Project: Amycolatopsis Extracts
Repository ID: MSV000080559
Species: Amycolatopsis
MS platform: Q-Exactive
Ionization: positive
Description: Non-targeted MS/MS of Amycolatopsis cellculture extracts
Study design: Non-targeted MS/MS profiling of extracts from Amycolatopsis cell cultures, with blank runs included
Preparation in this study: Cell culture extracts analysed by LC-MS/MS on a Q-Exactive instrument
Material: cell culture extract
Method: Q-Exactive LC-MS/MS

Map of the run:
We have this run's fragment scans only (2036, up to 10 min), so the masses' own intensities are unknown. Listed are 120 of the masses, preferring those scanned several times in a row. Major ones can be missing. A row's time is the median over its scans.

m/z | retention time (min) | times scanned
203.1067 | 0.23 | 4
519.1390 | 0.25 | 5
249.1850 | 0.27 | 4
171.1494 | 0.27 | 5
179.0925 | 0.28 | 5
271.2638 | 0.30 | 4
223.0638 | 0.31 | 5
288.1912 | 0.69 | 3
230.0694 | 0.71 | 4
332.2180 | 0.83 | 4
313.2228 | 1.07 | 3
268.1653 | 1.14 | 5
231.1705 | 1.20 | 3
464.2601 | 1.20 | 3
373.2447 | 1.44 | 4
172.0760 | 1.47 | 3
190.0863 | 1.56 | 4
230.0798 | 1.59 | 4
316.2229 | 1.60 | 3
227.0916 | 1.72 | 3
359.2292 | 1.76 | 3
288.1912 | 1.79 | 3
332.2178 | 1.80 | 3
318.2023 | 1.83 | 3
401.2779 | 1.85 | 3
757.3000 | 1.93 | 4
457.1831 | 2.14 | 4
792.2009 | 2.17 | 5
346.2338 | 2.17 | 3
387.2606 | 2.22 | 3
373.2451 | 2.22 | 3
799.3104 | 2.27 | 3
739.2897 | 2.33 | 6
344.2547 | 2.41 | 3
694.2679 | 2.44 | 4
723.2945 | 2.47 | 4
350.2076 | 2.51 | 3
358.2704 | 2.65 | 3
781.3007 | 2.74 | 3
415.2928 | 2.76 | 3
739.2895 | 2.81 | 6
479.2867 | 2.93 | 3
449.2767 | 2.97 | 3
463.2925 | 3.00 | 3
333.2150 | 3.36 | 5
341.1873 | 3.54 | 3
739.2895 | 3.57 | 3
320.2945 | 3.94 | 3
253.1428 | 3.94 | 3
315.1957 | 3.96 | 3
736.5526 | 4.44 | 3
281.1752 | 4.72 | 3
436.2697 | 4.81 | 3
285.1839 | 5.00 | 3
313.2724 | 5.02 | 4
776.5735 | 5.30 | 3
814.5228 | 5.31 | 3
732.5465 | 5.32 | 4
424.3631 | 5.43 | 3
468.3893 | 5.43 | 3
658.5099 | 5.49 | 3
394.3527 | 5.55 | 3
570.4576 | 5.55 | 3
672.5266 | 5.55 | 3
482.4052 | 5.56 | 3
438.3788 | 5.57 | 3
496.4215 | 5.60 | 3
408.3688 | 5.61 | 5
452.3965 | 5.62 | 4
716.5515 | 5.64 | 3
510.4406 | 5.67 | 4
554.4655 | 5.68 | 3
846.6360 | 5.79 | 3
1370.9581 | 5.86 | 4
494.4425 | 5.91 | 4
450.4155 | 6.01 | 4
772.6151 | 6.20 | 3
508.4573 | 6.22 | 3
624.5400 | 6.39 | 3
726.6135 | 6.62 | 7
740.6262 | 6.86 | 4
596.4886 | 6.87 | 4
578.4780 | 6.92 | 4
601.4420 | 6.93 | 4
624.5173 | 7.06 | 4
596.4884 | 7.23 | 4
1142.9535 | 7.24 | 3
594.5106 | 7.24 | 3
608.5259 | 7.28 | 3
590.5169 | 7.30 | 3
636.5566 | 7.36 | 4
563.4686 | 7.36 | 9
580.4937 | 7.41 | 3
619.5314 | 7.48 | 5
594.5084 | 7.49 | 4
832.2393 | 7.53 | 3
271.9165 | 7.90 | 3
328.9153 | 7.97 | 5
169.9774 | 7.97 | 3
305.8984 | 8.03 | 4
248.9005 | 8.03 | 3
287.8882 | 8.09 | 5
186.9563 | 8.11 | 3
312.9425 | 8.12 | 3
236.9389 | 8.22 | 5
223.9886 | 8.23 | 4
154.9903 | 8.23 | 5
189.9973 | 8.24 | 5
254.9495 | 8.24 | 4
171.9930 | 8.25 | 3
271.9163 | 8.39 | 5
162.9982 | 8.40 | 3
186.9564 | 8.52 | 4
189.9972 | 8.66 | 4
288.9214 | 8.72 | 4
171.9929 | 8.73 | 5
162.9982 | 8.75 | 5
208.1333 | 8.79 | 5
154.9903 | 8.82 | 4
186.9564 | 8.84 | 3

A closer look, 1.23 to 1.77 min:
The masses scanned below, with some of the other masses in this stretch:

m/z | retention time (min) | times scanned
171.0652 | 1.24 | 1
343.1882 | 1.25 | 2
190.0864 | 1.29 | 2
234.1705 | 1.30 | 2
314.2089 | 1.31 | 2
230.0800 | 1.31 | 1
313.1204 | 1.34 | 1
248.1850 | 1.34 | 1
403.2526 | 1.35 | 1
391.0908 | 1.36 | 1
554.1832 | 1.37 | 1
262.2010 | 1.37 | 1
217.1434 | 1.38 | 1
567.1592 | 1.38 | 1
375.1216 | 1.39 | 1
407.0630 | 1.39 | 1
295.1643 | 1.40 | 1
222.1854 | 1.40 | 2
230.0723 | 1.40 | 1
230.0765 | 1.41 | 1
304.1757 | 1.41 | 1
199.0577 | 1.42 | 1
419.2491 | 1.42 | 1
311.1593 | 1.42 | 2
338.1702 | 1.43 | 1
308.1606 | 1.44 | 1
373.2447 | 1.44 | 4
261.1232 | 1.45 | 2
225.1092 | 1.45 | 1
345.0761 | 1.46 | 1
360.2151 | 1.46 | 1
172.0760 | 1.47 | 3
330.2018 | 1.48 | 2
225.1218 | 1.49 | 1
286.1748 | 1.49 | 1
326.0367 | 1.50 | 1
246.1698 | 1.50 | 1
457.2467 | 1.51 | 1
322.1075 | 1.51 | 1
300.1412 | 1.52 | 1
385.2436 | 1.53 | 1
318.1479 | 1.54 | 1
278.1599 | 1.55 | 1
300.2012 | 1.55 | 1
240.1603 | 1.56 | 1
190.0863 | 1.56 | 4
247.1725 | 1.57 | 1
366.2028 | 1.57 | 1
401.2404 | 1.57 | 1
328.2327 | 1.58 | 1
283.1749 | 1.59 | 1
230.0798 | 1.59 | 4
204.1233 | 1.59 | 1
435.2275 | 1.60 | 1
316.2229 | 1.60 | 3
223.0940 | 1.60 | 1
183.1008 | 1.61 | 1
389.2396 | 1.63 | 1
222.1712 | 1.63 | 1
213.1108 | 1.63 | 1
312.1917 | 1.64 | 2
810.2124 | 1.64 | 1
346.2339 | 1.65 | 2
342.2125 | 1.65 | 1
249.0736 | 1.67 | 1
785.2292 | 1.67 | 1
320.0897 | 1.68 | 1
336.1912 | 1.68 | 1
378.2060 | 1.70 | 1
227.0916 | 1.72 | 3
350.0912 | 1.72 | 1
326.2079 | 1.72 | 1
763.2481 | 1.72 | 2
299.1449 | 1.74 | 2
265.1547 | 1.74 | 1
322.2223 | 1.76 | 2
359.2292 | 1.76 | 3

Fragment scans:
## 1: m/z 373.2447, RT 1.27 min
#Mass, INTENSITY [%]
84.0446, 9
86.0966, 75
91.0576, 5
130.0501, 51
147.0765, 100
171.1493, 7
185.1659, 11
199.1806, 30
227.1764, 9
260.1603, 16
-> Likely formula C17H32N4O5 ([M+H]+, ion C17H33N4O5+). Estimated probability 0.97.
Assigned peaks: 84.0446 C4H6NO+; 86.0966 C5H12N+; 130.0501 C5H8NO3+; 147.0765 C5H11N2O3+; 171.1493 C9H19N2O+; 185.1659 C10H21N2O+; 199.1806 C11H23N2O+; 227.1764 C12H23N2O2+; 260.1603 C11H22N3O4+

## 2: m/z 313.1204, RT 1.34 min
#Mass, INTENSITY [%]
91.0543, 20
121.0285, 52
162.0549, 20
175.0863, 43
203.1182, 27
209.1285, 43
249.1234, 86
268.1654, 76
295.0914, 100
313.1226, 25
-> Low-mass fragments fit 91.0543 C7H7+.

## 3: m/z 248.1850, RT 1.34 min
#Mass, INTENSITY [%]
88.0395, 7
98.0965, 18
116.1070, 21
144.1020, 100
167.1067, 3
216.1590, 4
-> Likely formula C12H25NO4 ([M+H]+, ion C12H26NO4+). Estimated probability 0.97.
Assigned peaks: 88.0395 C3H6NO2+; 98.0965 C6H12N+; 116.1070 C6H14NO+; 144.1020 C7H14NO2+; 216.1590 C11H22NO3+ (loss of CH4O)

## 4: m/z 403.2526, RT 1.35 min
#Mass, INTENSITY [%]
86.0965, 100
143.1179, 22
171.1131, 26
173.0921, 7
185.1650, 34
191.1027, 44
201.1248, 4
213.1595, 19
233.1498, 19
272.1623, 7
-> Low-mass fragments fit 173.0921 C7H13N2O3+, 171.1131 C8H15N2O2+, 86.0965 C5H12N+.

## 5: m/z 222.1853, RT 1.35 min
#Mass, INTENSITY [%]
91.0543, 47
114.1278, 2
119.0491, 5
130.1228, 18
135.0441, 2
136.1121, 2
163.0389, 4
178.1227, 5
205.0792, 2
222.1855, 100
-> Likely formula C14H24NO ([M]+, ion C14H24NO+). Estimated probability 0.79. Likely class: Benzene and substituted derivatives.
Chance of each structure for C14H24NO [M]+: C[N+](C)(CCCCCO)Cc1ccccc1 (in silico) (0.19); none of these (0.81)
Assigned peaks: 91.0543 C7H7+; 114.1278 C7H16N+; 119.0491 C8H7O+; 130.1228 C7H16NO+ (loss of C7H8); 136.1121 C9H14N+ (loss of C5H10O); 178.1227 C11H16NO+ (loss of C3H8); 222.1855 C14H24NO+ precursor

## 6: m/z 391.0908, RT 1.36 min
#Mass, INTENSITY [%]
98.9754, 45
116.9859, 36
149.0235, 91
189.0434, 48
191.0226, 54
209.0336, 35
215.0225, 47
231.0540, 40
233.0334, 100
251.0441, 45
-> Probably not a sample metabolite as such: calcium adduct ion, CaC14H23O10+. Estimated probability 0.59.

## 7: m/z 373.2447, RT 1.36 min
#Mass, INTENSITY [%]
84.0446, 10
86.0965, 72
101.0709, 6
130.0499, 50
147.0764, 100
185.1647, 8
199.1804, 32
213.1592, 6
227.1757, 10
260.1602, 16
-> Likely formula C17H32N4O5 ([M+H]+, ion C17H33N4O5+). Estimated probability 0.97.
Assigned peaks: 84.0446 C4H6NO+; 86.0965 C5H12N+; 101.0709 C4H9N2O+; 130.0499 C5H8NO3+; 147.0764 C5H11N2O3+; 185.1647 C10H21N2O+; 199.1804 C11H23N2O+; 213.1592 C11H21N2O2+; 227.1757 C12H23N2O2+; 260.1602 C11H22N3O4+

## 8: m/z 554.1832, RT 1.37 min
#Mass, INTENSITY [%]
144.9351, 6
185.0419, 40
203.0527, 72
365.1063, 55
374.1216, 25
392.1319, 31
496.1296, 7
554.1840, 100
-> Best ion formula, uncertain: C23H33NNaO13+. A better scan would help confirm this. Estimated probability 0.67.
Assigned peaks: 185.0419 C6H10NaO5+; 203.0527 C6H12NaO6+; 374.1216 C17H21NNaO7+; 392.1319 C17H23NNaO8+; 554.1840 C23H33NNaO13+ precursor

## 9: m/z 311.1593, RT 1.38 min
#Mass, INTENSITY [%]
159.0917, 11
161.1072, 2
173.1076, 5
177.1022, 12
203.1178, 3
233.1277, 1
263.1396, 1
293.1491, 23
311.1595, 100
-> C15H23N2O5+ fits the precursor's mass; [M+H]+ of C15H22N2O5. Structure not assigned.
Assigned peaks: 159.0917 C10H11N2+; 161.1072 C10H13N2+; 173.1076 C11H13N2+; 177.1022 C10H13N2O+; 203.1178 C12H15N2O+; 293.1491 C15H21N2O4+ (loss of H2O); 311.1595 C15H23N2O5+ precursor

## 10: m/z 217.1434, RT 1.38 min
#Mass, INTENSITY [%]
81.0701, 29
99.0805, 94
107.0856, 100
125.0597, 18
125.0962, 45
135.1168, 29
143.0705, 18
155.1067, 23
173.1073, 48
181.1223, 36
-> Likely formula C11H20O4 ([M+H]+, ion C11H21O4+). Estimated probability 0.84.
Chance of each structure for C11H20O4 [M+H]+: CCC(O)CC1CCC(C(C)C(=O)O)O1 (0.15); CC(O)C(C)C1CCC(C(C)C(=O)O)O1 (in silico) (0.11); 4-hydroxy-6-[(2R)-2-hydroxybutyl]-3,5-dimethyloxan-2-one, CCC(O)CC1OC(=O)C(C)C(O)C1C (0.04); 4-hydroxy-7-[(2R)-2-hydroxybutyl]-3-methyloxepan-2-one, CCC(O)CC1CCC(O)C(C)C(=O)O1 (0.03); none of these (0.67)
Assigned peaks: 81.0701 C6H9+; 99.0805 C6H11O+; 107.0856 C8H11+; 125.0962 C8H13O+ (loss of C3H8O3); 135.1168 C10H15+; 143.0705 C7H11O3+ (loss of C4H10O); 155.1067 C9H15O2+ (loss of C2H6O2); 181.1223 C11H17O2+ (loss of 2 H2O)

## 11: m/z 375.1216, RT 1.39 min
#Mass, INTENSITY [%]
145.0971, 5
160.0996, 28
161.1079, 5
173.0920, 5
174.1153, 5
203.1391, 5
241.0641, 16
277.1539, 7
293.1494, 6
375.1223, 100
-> Tentative formulas, best first: C15H23N2O7S+, score 0.58. If right, neutral C15H22N2O7S, [M+H]+. Under C15H23N2O7S+: peaks explained: 293.1494 C15H21N2O4+, 277.1539 C15H21N2O3+, 241.0641 C10H13N2O3S+, 203.1391 C9H19N2O3+, 173.0920 C7H13N2O3+, 161.1079 C10H13N2+, 145.0971 C6H13N2O2+.

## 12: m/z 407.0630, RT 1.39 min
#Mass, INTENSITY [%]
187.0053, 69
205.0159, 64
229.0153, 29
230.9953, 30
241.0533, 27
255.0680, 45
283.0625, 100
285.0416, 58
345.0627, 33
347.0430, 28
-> Probably not a sample metabolite as such: iron adduct ion, FeC14H23O10+. Estimated probability 0.82.

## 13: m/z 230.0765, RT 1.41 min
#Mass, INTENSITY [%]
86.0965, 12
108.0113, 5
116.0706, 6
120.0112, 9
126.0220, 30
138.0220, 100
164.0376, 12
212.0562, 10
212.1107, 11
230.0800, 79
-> Low-mass fragments fit 116.0706 C5H10NO2+.

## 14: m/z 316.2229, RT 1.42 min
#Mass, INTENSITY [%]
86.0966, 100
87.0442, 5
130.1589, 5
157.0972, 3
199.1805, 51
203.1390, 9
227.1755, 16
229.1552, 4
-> Likely formula C15H29N3O4 ([M+H]+, ion C15H30N3O4+). Estimated probability 1.00. Likely class: Polypeptides.
Chance of each structure for C15H29N3O4 [M+H]+: Ile-Ile-Ala, CCC(C)C(N)C(=O)NC(C(=O)NC(C)C(=O)O)C(C)CC (0.09); Leu-Leu-Ala, CC(C)CC(N)C(=O)NC(CC(C)C)C(=O)NC(C)C(=O)O (0.06); Ile-Leu-Ala, CCC(C)C(N)C(=O)NC(CC(C)C)C(=O)NC(C)C(=O)O (0.06); Leu-Ile-Ala, CCC(C)C(NC(=O)C(N)CC(C)C)C(=O)NC(C)C(=O)O (0.05); none of these (0.74)
Assigned peaks: 86.0966 C5H12N+; 87.0442 C4H7O2+; 130.1589 C8H20N+; 199.1805 C11H23N2O+; 203.1390 C9H19N2O3+; 227.1755 C12H23N2O2+ (loss of C3H7NO2)

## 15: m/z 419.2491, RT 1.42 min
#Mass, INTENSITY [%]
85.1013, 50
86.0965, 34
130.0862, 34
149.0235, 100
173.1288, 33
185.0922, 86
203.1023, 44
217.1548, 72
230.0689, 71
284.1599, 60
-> Low-mass fragments fit 86.0965 C5H12N+, 85.1013 C6H13+.

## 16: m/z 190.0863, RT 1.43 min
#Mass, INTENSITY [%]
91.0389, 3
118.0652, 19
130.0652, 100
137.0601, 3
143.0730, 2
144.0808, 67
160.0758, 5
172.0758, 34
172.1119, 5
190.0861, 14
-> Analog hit: Indolelactic acid | O=C(O)C(O)Cc1c[nH]c2ccccc12 | [M+H]+ | delta -15.9949 | -O. That gives C11H11NO2 ([M+H]+). The link is tentative.
Assigned peaks: 118.0652 C8H8N+ (loss of C3H4O2); 130.0652 C9H8N+ (loss of C2H4O2); 144.0808 C10H10N+ (loss of CH2O2); 160.0758 C10H10NO+ (loss of CH2O); 172.0758 C11H10NO+ (loss of H2O); 190.0861 C11H12NO2+ precursor

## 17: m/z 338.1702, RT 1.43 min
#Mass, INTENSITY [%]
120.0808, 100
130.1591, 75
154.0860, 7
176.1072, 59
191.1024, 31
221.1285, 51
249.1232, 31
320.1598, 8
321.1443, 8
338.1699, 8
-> Tentatively Phe-Thr-Ala, CC(NC(=O)C(NC(=O)C(N)Cc1ccccc1)C(C)O)C(=O)O or a related isomer (C16H23N3O5, [M+H]+). Estimated probability 0.60.
Assigned peaks: 120.0808 C8H10N+; 130.1591 C8H20N+; 154.0860 C8H12NO2+; 176.1072 C11H14NO+; 191.1024 C7H15N2O4+; 221.1285 C12H17N2O2+; 249.1232 C13H17N2O3+ (loss of C3H7NO2); 320.1598 C16H22N3O4+ (loss of H2O); 321.1443 C16H21N2O5+ (loss of NH3); 338.1699 C16H24N3O5+ precursor

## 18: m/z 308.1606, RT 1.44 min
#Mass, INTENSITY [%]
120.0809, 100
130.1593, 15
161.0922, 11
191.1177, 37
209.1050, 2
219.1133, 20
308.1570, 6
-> Likely formula C15H21N3O4 ([M+H]+, ion C15H22N3O4+). Estimated probability 0.96. Likely class: Polypeptides.
Chance of each structure for C15H21N3O4 [M+H]+: Phe-Ala-Ala, CC(NC(=O)C(C)NC(=O)C(N)Cc1ccccc1)C(=O)O (0.45); H-Ala-Phe-Ala-OH, CC(N)C(=O)NC(Cc1ccccc1)C(=O)NC(C)C(=O)O (0.04); none of these (0.51)
Assigned peaks: 120.0809 C8H10N+; 161.0922 C6H13N2O3+; 191.1177 C11H15N2O+; 219.1133 C12H15N2O2+ (loss of C3H7NO2)

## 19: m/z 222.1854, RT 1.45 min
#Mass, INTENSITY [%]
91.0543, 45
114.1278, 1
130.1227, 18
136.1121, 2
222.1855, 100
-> Likely formula C14H24NO ([M]+, ion C14H24NO+). Estimated probability 0.81. Likely class: Benzene and substituted derivatives.
Chance of each structure for C14H24NO [M]+: C[N+](C)(CCCCCO)Cc1ccccc1 (in silico) (0.19); none of these (0.81)
Assigned peaks: 91.0543 C7H7+; 130.1227 C7H16NO+ (loss of C7H8); 136.1121 C9H14N+ (loss of C5H10O); 222.1855 C14H24NO+ precursor

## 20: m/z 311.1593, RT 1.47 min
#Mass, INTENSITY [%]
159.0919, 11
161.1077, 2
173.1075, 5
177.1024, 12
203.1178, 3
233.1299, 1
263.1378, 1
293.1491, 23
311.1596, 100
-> Best formula C15H22N2O5 as [M+H]+; not identified further.
Assigned peaks: 159.0919 C10H11N2+; 161.1077 C10H13N2+; 173.1075 C11H13N2+; 177.1024 C10H13N2O+; 203.1178 C12H15N2O+; 293.1491 C15H21N2O4+ (loss of H2O); 311.1596 C15H23N2O5+ precursor

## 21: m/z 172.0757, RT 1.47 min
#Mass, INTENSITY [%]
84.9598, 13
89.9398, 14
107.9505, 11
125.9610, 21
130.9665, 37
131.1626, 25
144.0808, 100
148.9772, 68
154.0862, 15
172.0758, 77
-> The ion is C11H10NO+. Some main peaks are unassigned, so the spectrum may be mixed.

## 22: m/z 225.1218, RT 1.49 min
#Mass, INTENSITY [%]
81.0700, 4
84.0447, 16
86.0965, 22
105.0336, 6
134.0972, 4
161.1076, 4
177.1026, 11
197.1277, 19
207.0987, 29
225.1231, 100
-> Losses from the precursor: CO to 197.1277. Low-mass fragments fit 161.1076 C10H13N2+, 86.0965 C5H12N+, 84.0447 C4H6NO+, 81.0700 C6H9+.

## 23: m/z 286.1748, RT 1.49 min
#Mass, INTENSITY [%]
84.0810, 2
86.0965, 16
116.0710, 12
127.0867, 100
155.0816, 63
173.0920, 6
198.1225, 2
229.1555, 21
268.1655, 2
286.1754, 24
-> Likely formula C13H23N3O4 ([M+H]+, ion C13H24N3O4+). Estimated probability 0.98. Likely class: Polypeptides.
Chance of each structure for C13H23N3O4 [M+H]+: Gly-Pro-Leu, CC(C)CC(NC(=O)C1CCCN1C(=O)CN)C(=O)O (0.23); Gly-Pro-Ile, CCC(C)C(NC(=O)C1CCCN1C(=O)CN)C(=O)O (0.19); none of these (0.58)
Assigned peaks: 86.0965 C5H12N+; 116.0710 C5H10NO2+; 127.0867 C6H11N2O+; 155.0816 C7H11N2O2+; 173.0920 C7H13N2O3+; 229.1555 C11H21N2O3+ (loss of C2H3NO); 286.1754 C13H24N3O4+ precursor

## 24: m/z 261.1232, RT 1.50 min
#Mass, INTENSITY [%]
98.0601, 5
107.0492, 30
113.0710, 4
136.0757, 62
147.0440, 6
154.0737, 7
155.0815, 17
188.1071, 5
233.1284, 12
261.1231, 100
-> Tentative: cyclo(tyrosyl-prolyl) (C14H16N2O3, [M+H]+), O=C1C(Cc2ccc(O)cc2)N=C(O)C2CCCN12, or a close isomer.
Assigned peaks: 98.0601 C5H8NO+; 107.0492 C7H7O+; 113.0710 C5H9N2O+; 136.0757 C8H10NO+; 147.0440 C9H7O2+; 154.0737 C7H10N2O2+•; 155.0815 C7H11N2O2+; 188.1071 C12H14NO+ (loss of C2H3NO2); 233.1284 C13H17N2O2+ (loss of CO); 261.1231 C14H17N2O3+ precursor

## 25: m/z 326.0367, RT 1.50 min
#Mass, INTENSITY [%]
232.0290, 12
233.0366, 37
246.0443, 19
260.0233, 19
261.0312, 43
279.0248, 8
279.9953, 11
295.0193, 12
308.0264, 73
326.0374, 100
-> [M+H]+ of C11H11N5O3S2, probably Urothion, CSc1c(C(O)CO)sc2nc3nc(N)[nH]c(=O)c3nc12. Estimated probability 0.77. Likely class: Pteridines and derivatives.
Chance of each structure for C11H11N5O3S2 [M+H]+: Urothion, CSc1c(C(O)CO)sc2nc3nc(N)[nH]c(=O)c3nc12 (0.77); none of these (0.23)
Assigned peaks: 232.0290 C9H6N5OS+ (loss of C2H6O2S); 233.0366 C9H7N5OS+•; 246.0443 C10H8N5OS+ (loss of CH4O2S); 260.0233 C10H6N5O2S+; 261.0312 C10H7N5O2S+•; 279.0248 C10H9N5OS2+•; 279.9953 C9H6N5O2S2+ (loss of C2H6O); 295.0193 C10H9N5O2S2+•; 308.0264 C11H10N5O2S2+ (loss of H2O); 326.0374 C11H12N5O3S2+ precursor

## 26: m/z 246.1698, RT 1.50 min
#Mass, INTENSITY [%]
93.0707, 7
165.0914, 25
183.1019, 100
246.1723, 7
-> The ion is C12H24NO4+. Estimated probability 0.97.
Assigned peaks: 93.0707 C7H9+; 165.0914 C10H13O2+; 183.1019 C10H15O3+; 246.1723 C12H24NO4+ precursor

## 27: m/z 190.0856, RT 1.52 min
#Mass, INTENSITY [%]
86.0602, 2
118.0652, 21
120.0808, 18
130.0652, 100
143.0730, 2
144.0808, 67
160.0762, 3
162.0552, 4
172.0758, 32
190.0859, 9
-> Likely formula C11H11NO2 ([M+H]+, ion C11H12NO2+). Estimated probability 0.90.
Chance of each structure for C11H11NO2 [M+H]+: 2-hydroxy-3-(1H-indol-3-yl)propanal, O=CC(O)Cc1c[nH]c2ccccc12 (0.25); 2-hydroxy-3-(1H-indol-2-yl)propanal, O=CC(O)Cc1cc2ccccc2[nH]1 (0.05); none of these (0.70)
Assigned peaks: 118.0652 C8H8N+ (loss of C3H4O2); 120.0808 C8H10N+ (loss of C3H2O2); 130.0652 C9H8N+ (loss of C2H4O2); 144.0808 C10H10N+ (loss of CH2O2); 162.0552 C9H8NO2+ (loss of C2H4); 172.0758 C11H10NO+ (loss of H2O); 190.0859 C11H12NO2+ precursor

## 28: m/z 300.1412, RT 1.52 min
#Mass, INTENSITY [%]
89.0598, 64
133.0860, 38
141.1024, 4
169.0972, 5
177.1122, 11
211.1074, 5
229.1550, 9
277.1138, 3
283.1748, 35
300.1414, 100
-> Likely formula C12H23NO6 ([M+Na]+, ion C12H23NNaO6+). Estimated probability 0.91. Likely class: Organooxygen compounds. This ion alone may not settle the call.
Assigned peaks: 89.0598 C4H9O2+; 133.0860 C6H13O3+; 177.1122 C8H17O4+; 300.1414 C12H23NNaO6+ precursor

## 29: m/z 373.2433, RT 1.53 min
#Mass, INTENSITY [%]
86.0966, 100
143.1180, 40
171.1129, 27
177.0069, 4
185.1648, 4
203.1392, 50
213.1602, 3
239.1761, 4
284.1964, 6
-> Likely formula C17H32N4O5 ([M+H]+, ion C17H33N4O5+). Estimated probability 0.97.
Chance of each structure for C17H32N4O5 [M+H]+: CCC(C)C(NC(=O)CN)C(=O)NC(CC(C)C)C(=O)NC(C)C(=O)O (0.07); CCC(C)C(NC(=O)C(C)NC(=O)C(NC(=O)CN)C(C)CC)C(=O)O (in silico) (0.05); none of these (0.88)
Assigned peaks: 86.0966 C5H12N+; 143.1180 C7H15N2O+; 171.1129 C8H15N2O2+; 185.1648 C10H21N2O+; 203.1392 C9H19N2O3+; 239.1761 C13H23N2O2+; 284.1964 C14H26N3O3+ (loss of C3H7NO2)

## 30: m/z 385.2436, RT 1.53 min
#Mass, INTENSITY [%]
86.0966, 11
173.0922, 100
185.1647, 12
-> Likely formula C18H32N4O5 ([M+H]+, ion C18H33N4O5+). Estimated probability 0.97.
Chance of each structure for C18H32N4O5 [M+H]+: CC(C)CC(NC(=O)C(N)C(C)C)C(=O)N1CCCC1C(=O)NCC(=O)O (0.27); CCC(C)C(NC(=O)C(N)C(C)C)C(=O)N1CCCC1C(=O)NCC(=O)O (in silico) (0.08); CC(C)CC(N)C(=O)NC(C(=O)N1CCCC1C(=O)NCC(=O)O)C(C)C (in silico) (0.03); CCC(C)C(N)C(=O)NC(C(=O)N1CCCC1C(=O)NCC(=O)O)C(C)C (in silico) (0.03); none of these (0.59)
Assigned peaks: 86.0966 C5H12N+; 173.0922 C7H13N2O3+; 185.1647 C10H21N2O+

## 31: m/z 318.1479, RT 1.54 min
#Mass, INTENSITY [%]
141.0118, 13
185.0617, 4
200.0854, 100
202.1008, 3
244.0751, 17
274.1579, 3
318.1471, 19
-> Tentative formulas, best first: C13H24N3O4S+, score 0.62. If right, neutral C13H23N3O4S, [M+H]+. Under C13H24N3O4S+: assigned ions: 244.0751 C9H14N3O3S+, 200.0854 C8H14N3OS+, 141.0118 C5H5N2OS+.

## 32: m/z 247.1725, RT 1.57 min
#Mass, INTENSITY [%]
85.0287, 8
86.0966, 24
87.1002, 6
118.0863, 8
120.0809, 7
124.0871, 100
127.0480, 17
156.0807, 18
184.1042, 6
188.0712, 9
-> The ion at 124.0871 would be the monomer if this is a proton-bound dimer.

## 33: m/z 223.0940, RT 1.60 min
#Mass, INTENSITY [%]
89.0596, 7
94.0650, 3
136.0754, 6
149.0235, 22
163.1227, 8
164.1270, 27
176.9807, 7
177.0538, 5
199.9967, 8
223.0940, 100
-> Best ion formula, uncertain: C10H16NaO4+. This ion alone may not settle the call.

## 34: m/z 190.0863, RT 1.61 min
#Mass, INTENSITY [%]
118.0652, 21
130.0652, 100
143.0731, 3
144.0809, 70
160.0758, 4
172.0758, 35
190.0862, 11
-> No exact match. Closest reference: Indolelactic acid, O=C(O)C(O)Cc1c[nH]c2ccccc12 ([M+H]+ 206.0812), shifted by -15.9949 (-O). Formula C11H11NO2, [M+H]+. The formula is firmer than the structure.
Assigned peaks: 118.0652 C8H8N+ (loss of C3H4O2); 130.0652 C9H8N+ (loss of C2H4O2); 144.0809 C10H10N+ (loss of CH2O2); 160.0758 C10H10NO+ (loss of CH2O); 172.0758 C11H10NO+ (loss of H2O); 190.0862 C11H12NO2+ precursor

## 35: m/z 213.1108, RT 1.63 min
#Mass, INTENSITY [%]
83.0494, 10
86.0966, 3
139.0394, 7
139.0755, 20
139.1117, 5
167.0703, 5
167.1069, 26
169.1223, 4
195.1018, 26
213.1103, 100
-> Low-mass fragments fit 139.0394 C7H7O3+, 83.0494 C5H7O+.

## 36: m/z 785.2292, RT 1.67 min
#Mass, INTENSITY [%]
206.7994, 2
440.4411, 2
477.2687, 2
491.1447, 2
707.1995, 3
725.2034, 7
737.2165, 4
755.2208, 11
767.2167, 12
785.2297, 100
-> Losses from the precursor: H2O to 767.2167, CH2O to 755.2208.

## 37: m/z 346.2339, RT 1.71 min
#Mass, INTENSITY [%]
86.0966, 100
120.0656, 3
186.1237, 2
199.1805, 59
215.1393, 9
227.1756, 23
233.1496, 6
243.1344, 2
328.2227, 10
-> Likely formula C16H31N3O5 ([M+H]+, ion C16H32N3O5+). Estimated probability 1.00. Likely class: Polypeptides.
Assigned peaks: 86.0966 C5H12N+; 199.1805 C11H23N2O+; 215.1393 C10H19N2O3+; 227.1756 C12H23N2O2+; 233.1496 C10H21N2O4+; 328.2227 C16H30N3O4+ (loss of H2O)

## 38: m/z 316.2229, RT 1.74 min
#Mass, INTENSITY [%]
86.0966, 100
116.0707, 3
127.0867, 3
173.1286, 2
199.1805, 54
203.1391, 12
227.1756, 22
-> Likely formula C15H29N3O4 ([M+H]+, ion C15H30N3O4+). Estimated probability 1.00.
Chance of each structure for C15H29N3O4 [M+H]+: Ile-Ile-Ala, CCC(C)C(N)C(=O)NC(C(=O)NC(C)C(=O)O)C(C)CC (0.09); Leu-Leu-Ala, CC(C)CC(N)C(=O)NC(CC(C)C)C(=O)NC(C)C(=O)O (0.06); Ile-Leu-Ala, CCC(C)C(N)C(=O)NC(CC(C)C)C(=O)NC(C)C(=O)O (0.06); Leu-Ile-Ala, CCC(C)C(NC(=O)C(N)CC(C)C)C(=O)NC(C)C(=O)O (0.05); none of these (0.74)
Assigned peaks: 86.0966 C5H12N+; 199.1805 C11H23N2O+; 203.1391 C9H19N2O3+; 227.1756 C12H23N2O2+ (loss of C3H7NO2)

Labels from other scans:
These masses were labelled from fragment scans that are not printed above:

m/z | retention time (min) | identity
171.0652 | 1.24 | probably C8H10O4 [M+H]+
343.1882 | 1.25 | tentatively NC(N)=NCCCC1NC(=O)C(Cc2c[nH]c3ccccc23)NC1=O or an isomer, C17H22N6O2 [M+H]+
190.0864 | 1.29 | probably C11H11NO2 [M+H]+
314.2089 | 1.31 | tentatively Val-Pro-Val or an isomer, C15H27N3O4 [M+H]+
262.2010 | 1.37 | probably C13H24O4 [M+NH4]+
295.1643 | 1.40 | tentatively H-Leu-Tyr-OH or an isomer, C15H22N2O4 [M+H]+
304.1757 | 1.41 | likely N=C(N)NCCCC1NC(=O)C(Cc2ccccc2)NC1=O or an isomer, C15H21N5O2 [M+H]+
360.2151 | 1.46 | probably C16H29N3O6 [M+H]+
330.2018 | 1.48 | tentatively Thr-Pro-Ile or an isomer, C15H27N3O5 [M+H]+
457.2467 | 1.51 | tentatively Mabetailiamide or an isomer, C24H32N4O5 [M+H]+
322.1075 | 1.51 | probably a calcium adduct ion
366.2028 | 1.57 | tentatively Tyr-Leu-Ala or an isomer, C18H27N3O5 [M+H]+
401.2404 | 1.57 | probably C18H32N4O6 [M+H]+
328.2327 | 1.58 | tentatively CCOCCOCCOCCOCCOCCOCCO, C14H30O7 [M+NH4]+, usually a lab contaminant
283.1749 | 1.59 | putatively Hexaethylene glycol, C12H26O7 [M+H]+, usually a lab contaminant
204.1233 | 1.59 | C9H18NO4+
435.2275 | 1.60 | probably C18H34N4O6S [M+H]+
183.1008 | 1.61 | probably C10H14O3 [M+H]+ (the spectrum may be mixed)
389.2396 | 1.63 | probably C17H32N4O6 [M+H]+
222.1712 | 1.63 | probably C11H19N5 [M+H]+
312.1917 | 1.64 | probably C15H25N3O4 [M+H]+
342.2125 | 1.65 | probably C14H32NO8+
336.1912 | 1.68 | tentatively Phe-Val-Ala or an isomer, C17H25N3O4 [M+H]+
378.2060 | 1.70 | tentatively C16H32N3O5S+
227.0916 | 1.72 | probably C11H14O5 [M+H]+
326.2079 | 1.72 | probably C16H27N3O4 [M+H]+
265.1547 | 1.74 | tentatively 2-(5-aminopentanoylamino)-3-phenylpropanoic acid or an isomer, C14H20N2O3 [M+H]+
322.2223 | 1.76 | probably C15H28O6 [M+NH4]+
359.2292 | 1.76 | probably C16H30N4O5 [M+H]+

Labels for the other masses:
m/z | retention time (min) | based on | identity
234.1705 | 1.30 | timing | probably [M+NH4]+ of the molecule that gives 217.1434 (C11H20O4)
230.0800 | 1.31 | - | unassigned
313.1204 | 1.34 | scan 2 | unassigned
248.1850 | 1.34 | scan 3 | probably C12H25NO4 [M+H]+
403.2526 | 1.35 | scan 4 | unassigned
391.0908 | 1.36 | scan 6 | probably a calcium adduct ion
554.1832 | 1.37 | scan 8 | tentatively C23H33NNaO13+
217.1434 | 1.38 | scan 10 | probably C11H20O4 [M+H]+
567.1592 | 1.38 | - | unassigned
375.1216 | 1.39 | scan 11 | unassigned
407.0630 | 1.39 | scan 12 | probably an iron adduct ion
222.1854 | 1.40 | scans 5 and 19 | probably C14H24NO [M]+
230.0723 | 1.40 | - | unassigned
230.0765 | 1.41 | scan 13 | unassigned
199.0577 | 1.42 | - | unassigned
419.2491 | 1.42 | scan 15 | unassigned
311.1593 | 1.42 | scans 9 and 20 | probably C15H22N2O5 [M+H]+
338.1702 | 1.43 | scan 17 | tentatively Phe-Thr-Ala or an isomer, C16H23N3O5 [M+H]+
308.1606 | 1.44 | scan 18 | probably C15H21N3O4 [M+H]+
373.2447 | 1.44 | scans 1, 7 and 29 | probably C17H32N4O5 [M+H]+
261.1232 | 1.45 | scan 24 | tentatively cyclo(tyrosyl-prolyl) or an isomer, C14H16N2O3 [M+H]+
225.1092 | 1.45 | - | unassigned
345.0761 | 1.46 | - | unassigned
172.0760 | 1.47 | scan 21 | probably C11H10NO+ (the spectrum may be mixed)
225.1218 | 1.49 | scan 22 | unassigned
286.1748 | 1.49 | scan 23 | probably C13H23N3O4 [M+H]+
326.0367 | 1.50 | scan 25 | likely Urothion, C11H11N5O3S2 [M+H]+
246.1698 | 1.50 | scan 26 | C12H24NO4+
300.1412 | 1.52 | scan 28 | probably C12H23NO6 [M+Na]+
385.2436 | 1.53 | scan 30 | probably C18H32N4O5 [M+H]+
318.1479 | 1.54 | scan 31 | unassigned
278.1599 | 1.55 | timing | probably [M+H]+ of the molecule that gives 300.1412 (C12H23NO6)
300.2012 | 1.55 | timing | probably [M+NH4]+ of the molecule that gives 283.1749 (putatively Hexaethylene glycol), usually a lab contaminant
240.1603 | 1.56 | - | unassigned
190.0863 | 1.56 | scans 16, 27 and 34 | probably C11H11NO2 [M+H]+
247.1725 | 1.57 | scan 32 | unassigned
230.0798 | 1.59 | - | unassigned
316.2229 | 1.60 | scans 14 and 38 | probably C15H29N3O4 [M+H]+
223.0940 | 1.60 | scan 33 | tentatively C10H16NaO4+
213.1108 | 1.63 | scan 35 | unassigned
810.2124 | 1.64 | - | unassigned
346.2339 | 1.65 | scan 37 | probably C16H31N3O5 [M+H]+
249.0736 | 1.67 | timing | probably [M+Na]+ of the molecule that gives 227.0916 (C11H14O5)
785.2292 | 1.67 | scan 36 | unassigned
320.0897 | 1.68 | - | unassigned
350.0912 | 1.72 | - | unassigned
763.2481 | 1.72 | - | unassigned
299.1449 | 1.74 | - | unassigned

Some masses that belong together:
- At 1.38 min, 2 masses probably come from one molecule, C11H20O4: 217.1434 [M+H]+ and 234.1705 [M+NH4]+.
- At 1.52 min, 2 masses probably come from one molecule, C12H23NO6: 300.1412 [M+Na]+ and 278.1599 [M+H]+.
- At 1.59 min, 2 masses probably come from one molecule, putatively Hexaethylene glycol (C12H26O7), usually a lab contaminant: 283.1749 [M+H]+ and 300.2012 [M+NH4]+.
- At 1.72 min, 2 masses probably come from one molecule, C11H14O5: 227.0916 [M+H]+ and 249.0736 [M+Na]+.